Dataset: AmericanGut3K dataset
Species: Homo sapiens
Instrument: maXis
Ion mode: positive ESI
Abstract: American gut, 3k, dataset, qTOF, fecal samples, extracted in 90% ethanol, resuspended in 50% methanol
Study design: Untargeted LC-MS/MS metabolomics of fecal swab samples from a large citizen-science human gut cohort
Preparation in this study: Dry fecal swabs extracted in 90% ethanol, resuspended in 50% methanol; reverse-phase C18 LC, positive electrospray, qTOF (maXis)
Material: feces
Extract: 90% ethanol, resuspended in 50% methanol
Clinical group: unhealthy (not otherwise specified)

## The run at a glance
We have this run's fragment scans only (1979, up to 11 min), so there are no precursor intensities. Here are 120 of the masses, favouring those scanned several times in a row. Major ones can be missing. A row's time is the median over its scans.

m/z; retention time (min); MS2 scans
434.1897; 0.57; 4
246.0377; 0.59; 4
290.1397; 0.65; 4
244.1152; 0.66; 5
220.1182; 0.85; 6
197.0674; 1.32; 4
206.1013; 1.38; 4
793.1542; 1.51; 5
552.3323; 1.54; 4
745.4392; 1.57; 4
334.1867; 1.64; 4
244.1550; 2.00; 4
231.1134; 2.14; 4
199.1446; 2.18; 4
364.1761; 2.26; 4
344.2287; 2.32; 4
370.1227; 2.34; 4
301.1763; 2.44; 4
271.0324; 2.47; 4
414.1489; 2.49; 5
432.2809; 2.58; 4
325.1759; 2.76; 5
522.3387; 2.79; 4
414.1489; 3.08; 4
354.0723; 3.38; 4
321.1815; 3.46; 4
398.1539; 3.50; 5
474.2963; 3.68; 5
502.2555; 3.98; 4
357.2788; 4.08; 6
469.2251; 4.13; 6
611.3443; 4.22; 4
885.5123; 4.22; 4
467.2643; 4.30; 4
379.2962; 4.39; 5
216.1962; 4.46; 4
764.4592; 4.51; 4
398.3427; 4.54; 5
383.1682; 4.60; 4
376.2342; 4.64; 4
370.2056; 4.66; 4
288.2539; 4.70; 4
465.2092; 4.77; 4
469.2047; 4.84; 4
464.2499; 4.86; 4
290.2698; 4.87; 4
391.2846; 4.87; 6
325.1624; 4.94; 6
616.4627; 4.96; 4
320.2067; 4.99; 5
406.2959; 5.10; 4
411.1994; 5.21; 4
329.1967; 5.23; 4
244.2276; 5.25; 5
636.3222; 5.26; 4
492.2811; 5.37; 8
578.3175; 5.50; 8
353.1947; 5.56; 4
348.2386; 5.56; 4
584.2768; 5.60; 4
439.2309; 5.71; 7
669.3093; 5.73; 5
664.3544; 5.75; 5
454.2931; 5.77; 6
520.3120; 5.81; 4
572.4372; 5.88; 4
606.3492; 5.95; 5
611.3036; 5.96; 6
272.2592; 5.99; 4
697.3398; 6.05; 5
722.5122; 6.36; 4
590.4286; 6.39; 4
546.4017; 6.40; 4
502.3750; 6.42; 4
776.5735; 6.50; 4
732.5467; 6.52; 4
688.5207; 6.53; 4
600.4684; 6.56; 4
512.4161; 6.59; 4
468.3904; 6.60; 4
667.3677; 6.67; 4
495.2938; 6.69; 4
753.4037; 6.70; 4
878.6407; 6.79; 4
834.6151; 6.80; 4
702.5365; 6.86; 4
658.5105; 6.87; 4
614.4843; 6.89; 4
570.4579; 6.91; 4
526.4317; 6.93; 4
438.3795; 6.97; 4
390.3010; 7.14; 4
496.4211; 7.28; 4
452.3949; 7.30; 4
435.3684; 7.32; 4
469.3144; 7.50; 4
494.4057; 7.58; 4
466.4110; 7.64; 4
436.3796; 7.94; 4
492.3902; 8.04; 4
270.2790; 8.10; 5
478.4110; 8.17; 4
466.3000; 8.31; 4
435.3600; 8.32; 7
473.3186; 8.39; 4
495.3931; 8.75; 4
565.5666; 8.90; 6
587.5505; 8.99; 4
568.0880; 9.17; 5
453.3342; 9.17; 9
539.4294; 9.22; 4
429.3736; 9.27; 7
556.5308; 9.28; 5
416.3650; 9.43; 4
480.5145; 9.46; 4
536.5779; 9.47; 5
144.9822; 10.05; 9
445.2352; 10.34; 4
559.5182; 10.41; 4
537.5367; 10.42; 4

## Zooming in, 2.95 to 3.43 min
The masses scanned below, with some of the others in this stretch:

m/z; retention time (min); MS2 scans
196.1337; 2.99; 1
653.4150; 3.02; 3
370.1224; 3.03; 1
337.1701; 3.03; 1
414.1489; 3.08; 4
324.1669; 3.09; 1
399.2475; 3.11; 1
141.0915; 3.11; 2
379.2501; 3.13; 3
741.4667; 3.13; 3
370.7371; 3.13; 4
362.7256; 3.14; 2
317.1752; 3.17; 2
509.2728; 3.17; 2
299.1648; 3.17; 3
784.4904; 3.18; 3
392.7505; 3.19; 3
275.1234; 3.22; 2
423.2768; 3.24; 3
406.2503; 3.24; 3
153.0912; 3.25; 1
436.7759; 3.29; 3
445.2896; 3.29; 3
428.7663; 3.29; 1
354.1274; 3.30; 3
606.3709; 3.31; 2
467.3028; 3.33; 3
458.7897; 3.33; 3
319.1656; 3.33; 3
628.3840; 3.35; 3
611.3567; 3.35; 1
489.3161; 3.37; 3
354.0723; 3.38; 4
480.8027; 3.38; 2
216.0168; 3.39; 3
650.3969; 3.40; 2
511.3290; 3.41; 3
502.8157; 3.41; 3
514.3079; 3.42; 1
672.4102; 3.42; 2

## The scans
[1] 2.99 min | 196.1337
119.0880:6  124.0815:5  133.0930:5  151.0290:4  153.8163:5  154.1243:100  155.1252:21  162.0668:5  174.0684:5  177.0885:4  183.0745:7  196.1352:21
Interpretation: Tentative composition C11H18NO2+. Some main peaks are unassigned, so the spectrum may be mixed.

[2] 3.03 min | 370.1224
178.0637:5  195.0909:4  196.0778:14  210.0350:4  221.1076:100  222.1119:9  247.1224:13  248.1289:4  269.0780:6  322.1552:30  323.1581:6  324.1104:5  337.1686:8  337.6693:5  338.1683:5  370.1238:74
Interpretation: Likely formula C19H19N3O3S ([M+H]+, ion C19H20N3O3S+).
Ranked candidates for C19H19N3O3S [M+H]+: O=C(O)CN1CCN(C2=Nc3ccccc3S(=O)c3ccccc32)CC1 (in silico): 0.22; something else: 0.78
Peaks: 195.0909 C13H11N2+; 196.0778 C10H14NOS+; 221.1076 C15H13N2+; 247.1224 C17H15N2+; 322.1552 C19H20N3O2+ (loss of OS); 370.1238 C19H20N3O3S+ precursor

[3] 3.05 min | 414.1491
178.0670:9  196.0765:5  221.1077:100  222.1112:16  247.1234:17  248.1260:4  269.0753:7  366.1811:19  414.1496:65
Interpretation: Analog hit: Quetiapine Sulfoxide | [O-][S+]1c2ccccc2N=C(N2CCN(CCOCCO)CC2)c2ccccc21 | [M+H]+ | delta +13.9793 | +O -H2. Likely C21H23N3O4S, observed as [M+H]+. Likely change: CH2 oxidized to a carbonyl. The formula is firmer than the structure.
Peaks: 221.1077 C15H13N2+; 247.1234 C17H15N2+; 269.0753 C15H13N2OS+; 366.1811 C21H24N3O3+ (loss of OS); 414.1496 C21H24N3O4S+ precursor

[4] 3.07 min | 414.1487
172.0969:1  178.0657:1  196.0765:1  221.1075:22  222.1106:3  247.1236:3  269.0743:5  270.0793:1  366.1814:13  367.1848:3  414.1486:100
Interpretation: Level 3: related to the [M+H]+ ion of Quetiapine Sulfoxide, [O-][S+]1c2ccccc2N=C(N2CCN(CCOCCO)CC2)c2ccccc21, with +O -H2 (+13.9793 Da). Ion C21H24N3O4S+, neutral C21H23N3O4S. Likely change: CH2 oxidized to a carbonyl. The scaffold is a hypothesis.
Peaks: 172.0969 C8H14NO3+; 221.1075 C15H13N2+; 247.1236 C17H15N2+; 269.0743 C15H13N2OS+; 366.1814 C21H24N3O3+ (loss of OS); 414.1486 C21H24N3O4S+ precursor

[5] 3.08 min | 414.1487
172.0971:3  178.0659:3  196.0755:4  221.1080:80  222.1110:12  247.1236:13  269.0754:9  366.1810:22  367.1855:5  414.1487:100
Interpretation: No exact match. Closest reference: Quetiapine Sulfoxide, [O-][S+]1c2ccccc2N=C(N2CCN(CCOCCO)CC2)c2ccccc21 ([M+H]+ 400.1689), shifted by +13.9793 (+O -H2). Ion C21H24N3O4S+, neutral C21H23N3O4S. Reads as CH2 oxidized to a carbonyl. The formula is firmer than the structure.
Peaks: 172.0971 C8H14NO3+; 221.1080 C15H13N2+; 247.1236 C17H15N2+; 269.0754 C15H13N2OS+; 366.1810 C21H24N3O3+ (loss of OS); 414.1487 C21H24N3O4S+ precursor

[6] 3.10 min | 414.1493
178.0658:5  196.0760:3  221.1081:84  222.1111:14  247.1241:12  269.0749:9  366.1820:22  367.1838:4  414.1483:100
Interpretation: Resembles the [M+H]+ spectrum of Quetiapine Sulfoxide ([O-][S+]1c2ccccc2N=C(N2CCN(CCOCCO)CC2)c2ccccc21, m/z 400.1689); the precursor differs by +O -H2. That gives C21H23N3O4S ([M+H]+). Probably CH2 oxidized to a carbonyl; the site is not known. Treat the relationship as a lead only.
Peaks: 221.1081 C15H13N2+; 269.0749 C15H13N2OS+; 366.1820 C21H24N3O3+ (loss of OS); 414.1483 C21H24N3O4S+ precursor

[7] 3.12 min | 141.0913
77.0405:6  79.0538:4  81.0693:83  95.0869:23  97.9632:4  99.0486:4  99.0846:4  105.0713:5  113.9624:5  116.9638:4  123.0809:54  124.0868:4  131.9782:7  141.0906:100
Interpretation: Neutral losses: H2O to 123.0809, CH2O2 to 95.0869, C2H4O2 to 81.0693. Formula candidates: C8H13O2+ 0.90. If C8H13O2+: fragment formulas: 123.0809 C8H11O+, 81.0693 C6H9+, 79.0538 C6H7+. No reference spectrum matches.

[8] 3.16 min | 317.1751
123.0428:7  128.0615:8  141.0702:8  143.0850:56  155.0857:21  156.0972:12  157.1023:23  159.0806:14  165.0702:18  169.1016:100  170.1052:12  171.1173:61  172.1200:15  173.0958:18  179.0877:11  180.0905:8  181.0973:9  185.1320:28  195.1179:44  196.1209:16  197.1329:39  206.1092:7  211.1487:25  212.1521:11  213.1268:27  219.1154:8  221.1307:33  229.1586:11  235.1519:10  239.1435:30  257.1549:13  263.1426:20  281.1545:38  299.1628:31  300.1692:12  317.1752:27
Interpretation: Ion formula C19H25O4+; adduct and structure open.
Peaks: 123.0428 C7H7O2+; 141.0702 C11H9+; 143.0850 C11H11+; 155.0857 C12H11+; 159.0806 C11H11O+; 165.0702 C13H9+; 169.1016 C13H13+; 171.1173 C13H15+; 173.0958 C12H13O+; 185.1320 C14H17+; 197.1329 C15H17+; 211.1487 C16H19+; 213.1268 C15H17O+; 219.1154 C17H15+; 221.1307 C17H17+; 229.1586 C16H21O+ (loss of C3H4O3); 239.1435 C17H19O+ (loss of C2H6O3); 263.1426 C19H19O+ (loss of 3 H2O); 281.1545 C19H21O2+ (loss of 2 H2O); 299.1628 C19H23O3+ (loss of H2O); 317.1752 C19H25O4+ precursor

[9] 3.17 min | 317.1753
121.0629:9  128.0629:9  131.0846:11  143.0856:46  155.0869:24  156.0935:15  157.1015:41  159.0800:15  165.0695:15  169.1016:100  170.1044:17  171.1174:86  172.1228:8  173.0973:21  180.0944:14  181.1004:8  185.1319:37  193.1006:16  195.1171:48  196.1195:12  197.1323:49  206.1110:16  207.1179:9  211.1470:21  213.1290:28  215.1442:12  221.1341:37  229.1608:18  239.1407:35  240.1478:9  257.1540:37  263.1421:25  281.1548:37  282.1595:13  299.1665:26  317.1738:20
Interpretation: Ion formula C19H25O4+; adduct and structure open.
Ranked candidates: Cc1ccc2c(c1)C=CC(CO)C2CCC1CC(O)CC(=O)O1 as [M+H]+: 0.09; Cc1ccc2c(c1C=CC1CC(O)CC(=O)O1)C(O)CC(C)C2 as [M+H]+ (in silico): 0.09; CC1C=Cc2cc(CO)ccc2C1CCC(O)CC(O)CC(=O)O as [M+H-H2O]+: 0.05; something else: 0.77
Peaks: 131.0846 C10H11+; 143.0856 C11H11+; 156.0935 C12H12+•; 157.1015 C12H13+; 159.0800 C11H11O+; 165.0695 C13H9+; 169.1016 C13H13+; 171.1174 C13H15+; 181.1004 C14H13+; 185.1319 C14H17+; 195.1171 C15H15+; 197.1323 C15H17+; 211.1470 C16H19+; 257.1540 C17H21O2+ (loss of C2H4O2); 263.1421 C19H19O+ (loss of 3 H2O); 281.1548 C19H21O2+ (loss of 2 H2O); 317.1738 C19H25O4+ precursor

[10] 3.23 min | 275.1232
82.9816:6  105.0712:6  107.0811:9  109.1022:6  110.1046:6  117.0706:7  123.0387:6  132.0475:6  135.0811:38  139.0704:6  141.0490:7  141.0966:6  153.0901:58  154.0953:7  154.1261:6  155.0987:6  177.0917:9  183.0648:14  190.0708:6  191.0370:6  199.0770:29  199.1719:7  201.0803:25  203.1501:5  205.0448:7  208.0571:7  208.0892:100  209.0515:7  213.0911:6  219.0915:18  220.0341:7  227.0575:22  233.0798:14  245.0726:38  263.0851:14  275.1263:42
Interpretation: Low-mass fragments fit 135.0811 C9H11O+, 117.0706 C9H9+, 107.0811 C3H11N2O2+. Formula: undetermined. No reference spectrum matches.

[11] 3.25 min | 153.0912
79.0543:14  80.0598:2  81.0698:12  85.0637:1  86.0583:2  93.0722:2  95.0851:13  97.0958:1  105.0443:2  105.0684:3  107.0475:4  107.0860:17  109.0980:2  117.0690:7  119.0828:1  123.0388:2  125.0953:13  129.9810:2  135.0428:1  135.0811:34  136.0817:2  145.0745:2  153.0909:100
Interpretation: Likely formula C9H12O2 ([M+H]+, ion C9H13O2+).
Peaks: 79.0543 C6H7+ (loss of C3H6O2); 81.0698 C6H9+ (loss of C3H4O2); 85.0637 C5H9O+ (loss of C4H4O); 95.0851 C7H11+ (loss of C2H2O2); 107.0860 C8H11+ (loss of CH2O2); 117.0690 C9H9+ (loss of 2 H2O); 125.0953 C8H13O+ (loss of CO); 135.0811 C9H11O+ (loss of H2O); 153.0909 C9H13O2+ precursor

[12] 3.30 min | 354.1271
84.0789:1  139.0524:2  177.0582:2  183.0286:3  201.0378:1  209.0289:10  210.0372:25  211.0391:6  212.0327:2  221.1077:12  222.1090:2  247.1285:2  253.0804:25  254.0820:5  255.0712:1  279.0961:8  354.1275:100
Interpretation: Likely formula C19H19N3O2S ([M+H]+, ion C19H20N3O2S+).
Ranked candidates for C19H19N3O2S [M+H]+: O=C(O)CN1CCN(C2=Nc3ccccc3Sc3ccccc32)CC1 (in silico): 0.21; something else: 0.79
Peaks: 139.0524 C3H11N2O2S+; 209.0289 C13H7NS+•; 210.0372 C13H8NS+; 221.1077 C15H13N2+; 253.0804 C15H13N2S+; 279.0961 C17H15N2S+ (loss of C2H5NO2); 354.1275 C19H20N3O2S+ precursor

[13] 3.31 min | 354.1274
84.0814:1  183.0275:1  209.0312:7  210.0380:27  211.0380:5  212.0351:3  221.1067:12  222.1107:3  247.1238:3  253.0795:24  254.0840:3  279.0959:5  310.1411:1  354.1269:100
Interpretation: Likely formula C19H19N3O2S ([M+H]+, ion C19H20N3O2S+).
Ranked candidates for C19H19N3O2S [M+H]+: O=C(O)CN1CCN(C2=Nc3ccccc3Sc3ccccc32)CC1 (in silico): 0.21; something else: 0.79
Peaks: 84.0814 C5H10N+; 210.0380 C13H8NS+; 221.1067 C15H13N2+; 247.1238 C17H15N2+; 253.0795 C15H13N2S+; 279.0959 C17H15N2S+ (loss of C2H5NO2); 354.1269 C19H20N3O2S+ precursor

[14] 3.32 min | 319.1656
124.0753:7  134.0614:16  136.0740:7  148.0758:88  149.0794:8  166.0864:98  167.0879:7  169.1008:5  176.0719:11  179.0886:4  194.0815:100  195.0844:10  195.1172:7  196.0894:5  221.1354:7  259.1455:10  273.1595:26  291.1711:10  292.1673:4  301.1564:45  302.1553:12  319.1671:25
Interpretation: Likely formula C17H22N2O4 ([M+H]+, ion C17H23N2O4+).
Peaks: 124.0753 C7H10NO+; 148.0758 C9H10NO+; 166.0864 C9H12NO2+; 169.1008 C13H13+; 194.0815 C10H12NO3+; 195.1172 C15H15+; 273.1595 C16H21N2O2+ (loss of CH2O2); 291.1711 C16H23N2O3+ (loss of CO); 319.1671 C17H23N2O4+ precursor

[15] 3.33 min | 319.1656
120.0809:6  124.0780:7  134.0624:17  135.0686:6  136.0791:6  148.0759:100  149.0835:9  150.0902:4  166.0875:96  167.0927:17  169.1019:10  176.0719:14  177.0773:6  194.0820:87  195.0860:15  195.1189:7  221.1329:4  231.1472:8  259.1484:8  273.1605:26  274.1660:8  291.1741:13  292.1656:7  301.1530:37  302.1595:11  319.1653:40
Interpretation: Likely formula C17H22N2O4 ([M+H]+, ion C17H23N2O4+).
Peaks: 120.0809 C8H10N+; 148.0759 C9H10NO+; 150.0902 C9H12NO+; 169.1019 C13H13+; 194.0820 C10H12NO3+; 231.1472 C14H19N2O+ (loss of C3H4O3); 273.1605 C16H21N2O2+ (loss of CH2O2); 301.1530 C17H21N2O3+ (loss of H2O); 319.1653 C17H23N2O4+ precursor

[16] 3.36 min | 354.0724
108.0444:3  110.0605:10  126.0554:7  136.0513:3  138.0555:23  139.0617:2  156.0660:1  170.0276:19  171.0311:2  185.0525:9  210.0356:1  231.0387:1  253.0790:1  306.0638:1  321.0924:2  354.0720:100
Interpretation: [M+H]+ of 4'-O-Demethyl pantoprazole sulfide (C15H13F2N3O3S); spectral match. COc1c(CSc2nc3ccc(OC(F)F)cc3[nH]2)[nH]ccc1=O.
Peaks: 185.0525 C8H7F2N2O+ (piece *c1nc2ccc(OC(F)F)cc2[nH]1); 321.0924 C15H13F2N3O3+•; 354.0720 C15H14F2N3O3S+ precursor

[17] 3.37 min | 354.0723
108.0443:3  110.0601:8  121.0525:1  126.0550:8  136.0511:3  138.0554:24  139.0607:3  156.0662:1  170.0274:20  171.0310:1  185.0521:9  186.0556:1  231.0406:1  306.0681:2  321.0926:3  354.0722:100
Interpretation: [M+H]+, C15H13F2N3O3S, COc1c(CSc2nc3ccc(OC(F)F)cc3[nH]2)[nH]ccc1=O, 4'-O-Demethyl pantoprazole sulfide [level 2].
Peaks: 185.0521 C8H7F2N2O+ (piece *c1nc2ccc(OC(F)F)cc2[nH]1); 231.0406 C9H9F2N2OS+ (piece *CSc1nc2ccc(OC(F)F)cc2[nH]1); 306.0681 C14H10F2N3O3+ (loss of CH4S); 321.0926 C15H13F2N3O3+•; 354.0722 C15H14F2N3O3S+ precursor

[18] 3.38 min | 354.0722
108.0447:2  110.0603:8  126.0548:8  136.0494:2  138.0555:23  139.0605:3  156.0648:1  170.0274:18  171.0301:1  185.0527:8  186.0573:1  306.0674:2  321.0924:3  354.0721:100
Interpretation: Level 2: 4'-O-Demethyl pantoprazole sulfide | C15H13F2N3O3S | [M+H]+ | COc1c(CSc2nc3ccc(OC(F)F)cc3[nH]2)[nH]ccc1=O.
Peaks: 185.0527 C8H7F2N2O+ (piece *c1nc2ccc(OC(F)F)cc2[nH]1); 306.0674 C14H10F2N3O3+ (loss of CH4S); 321.0924 C15H13F2N3O3+•; 354.0721 C15H14F2N3O3S+ precursor

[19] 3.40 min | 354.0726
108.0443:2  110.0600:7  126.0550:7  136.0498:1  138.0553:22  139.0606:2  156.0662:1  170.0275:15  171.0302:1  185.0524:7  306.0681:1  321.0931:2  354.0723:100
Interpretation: C15H13F2N3O3S, seen as [M+H]+. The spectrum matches 4'-O-Demethyl pantoprazole sulfide, S(Cc1[nH]ccc(=O)c1OC)c1nc2ccc(OC(F)F)cc2[nH]1 (MSI level 2).
Peaks: 185.0524 C8H7F2N2O+ (piece *c1nc2ccc(OC(F)F)cc2[nH]1); 306.0681 C14H10F2N3O3+ (loss of CH4S); 354.0723 C15H14F2N3O3S+ precursor

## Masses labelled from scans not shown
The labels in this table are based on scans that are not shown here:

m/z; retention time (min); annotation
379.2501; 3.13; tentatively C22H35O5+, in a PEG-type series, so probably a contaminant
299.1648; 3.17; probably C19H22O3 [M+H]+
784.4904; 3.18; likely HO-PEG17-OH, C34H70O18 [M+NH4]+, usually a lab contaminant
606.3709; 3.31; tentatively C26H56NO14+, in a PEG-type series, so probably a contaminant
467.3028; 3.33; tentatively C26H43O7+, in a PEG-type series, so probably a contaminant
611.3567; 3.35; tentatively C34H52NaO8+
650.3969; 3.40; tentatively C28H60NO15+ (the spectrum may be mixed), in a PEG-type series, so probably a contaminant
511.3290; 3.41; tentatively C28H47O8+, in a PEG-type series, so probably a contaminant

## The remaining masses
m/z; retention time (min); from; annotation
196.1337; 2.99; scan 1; tentatively C11H18NO2+ (the spectrum may be mixed)
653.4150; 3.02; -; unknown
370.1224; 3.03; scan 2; probably C19H19N3O3S [M+H]+
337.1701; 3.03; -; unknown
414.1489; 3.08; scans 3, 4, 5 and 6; probably C21H23N3O4S [M+H]+
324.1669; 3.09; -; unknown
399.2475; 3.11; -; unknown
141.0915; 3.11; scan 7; unknown
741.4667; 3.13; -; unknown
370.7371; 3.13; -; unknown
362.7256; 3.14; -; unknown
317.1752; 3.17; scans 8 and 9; C19H25O4+
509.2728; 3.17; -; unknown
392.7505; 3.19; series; likely a PEG-type polymer or detergent, in a series 44.026 Da apart in neutral mass
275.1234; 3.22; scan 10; unknown
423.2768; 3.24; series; likely a PEG-type polymer or detergent, in a series 44.026 Da apart in neutral mass
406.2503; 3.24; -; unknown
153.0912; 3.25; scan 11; probably C9H12O2 [M+H]+
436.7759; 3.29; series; likely a PEG-type polymer or detergent, in a series 44.026 Da apart in neutral mass
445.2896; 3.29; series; likely a PEG-type polymer or detergent, in a series 44.026 Da apart in neutral mass
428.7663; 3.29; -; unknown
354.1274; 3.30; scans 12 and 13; probably C19H19N3O2S [M+H]+
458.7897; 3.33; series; likely a PEG-type polymer or detergent, in a series 44.026 Da apart in neutral mass
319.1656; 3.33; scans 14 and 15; probably C17H22N2O4 [M+H]+
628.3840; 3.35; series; likely a PEG-type polymer or detergent, in a series 44.026 Da apart in neutral mass
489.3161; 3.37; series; likely a PEG-type polymer or detergent, in a series 44.026 Da apart in neutral mass
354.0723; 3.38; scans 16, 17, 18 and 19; putatively 4'-O-Demethyl pantoprazole sulfide, C15H13F2N3O3S [M+H]+
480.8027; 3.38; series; likely a PEG-type polymer or detergent, in a series 44.026 Da apart in neutral mass
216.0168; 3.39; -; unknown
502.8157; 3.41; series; likely a PEG-type polymer or detergent, in a series 44.026 Da apart in neutral mass
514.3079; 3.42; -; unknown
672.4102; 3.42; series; likely a PEG-type polymer or detergent, in a series 44.026 Da apart in neutral mass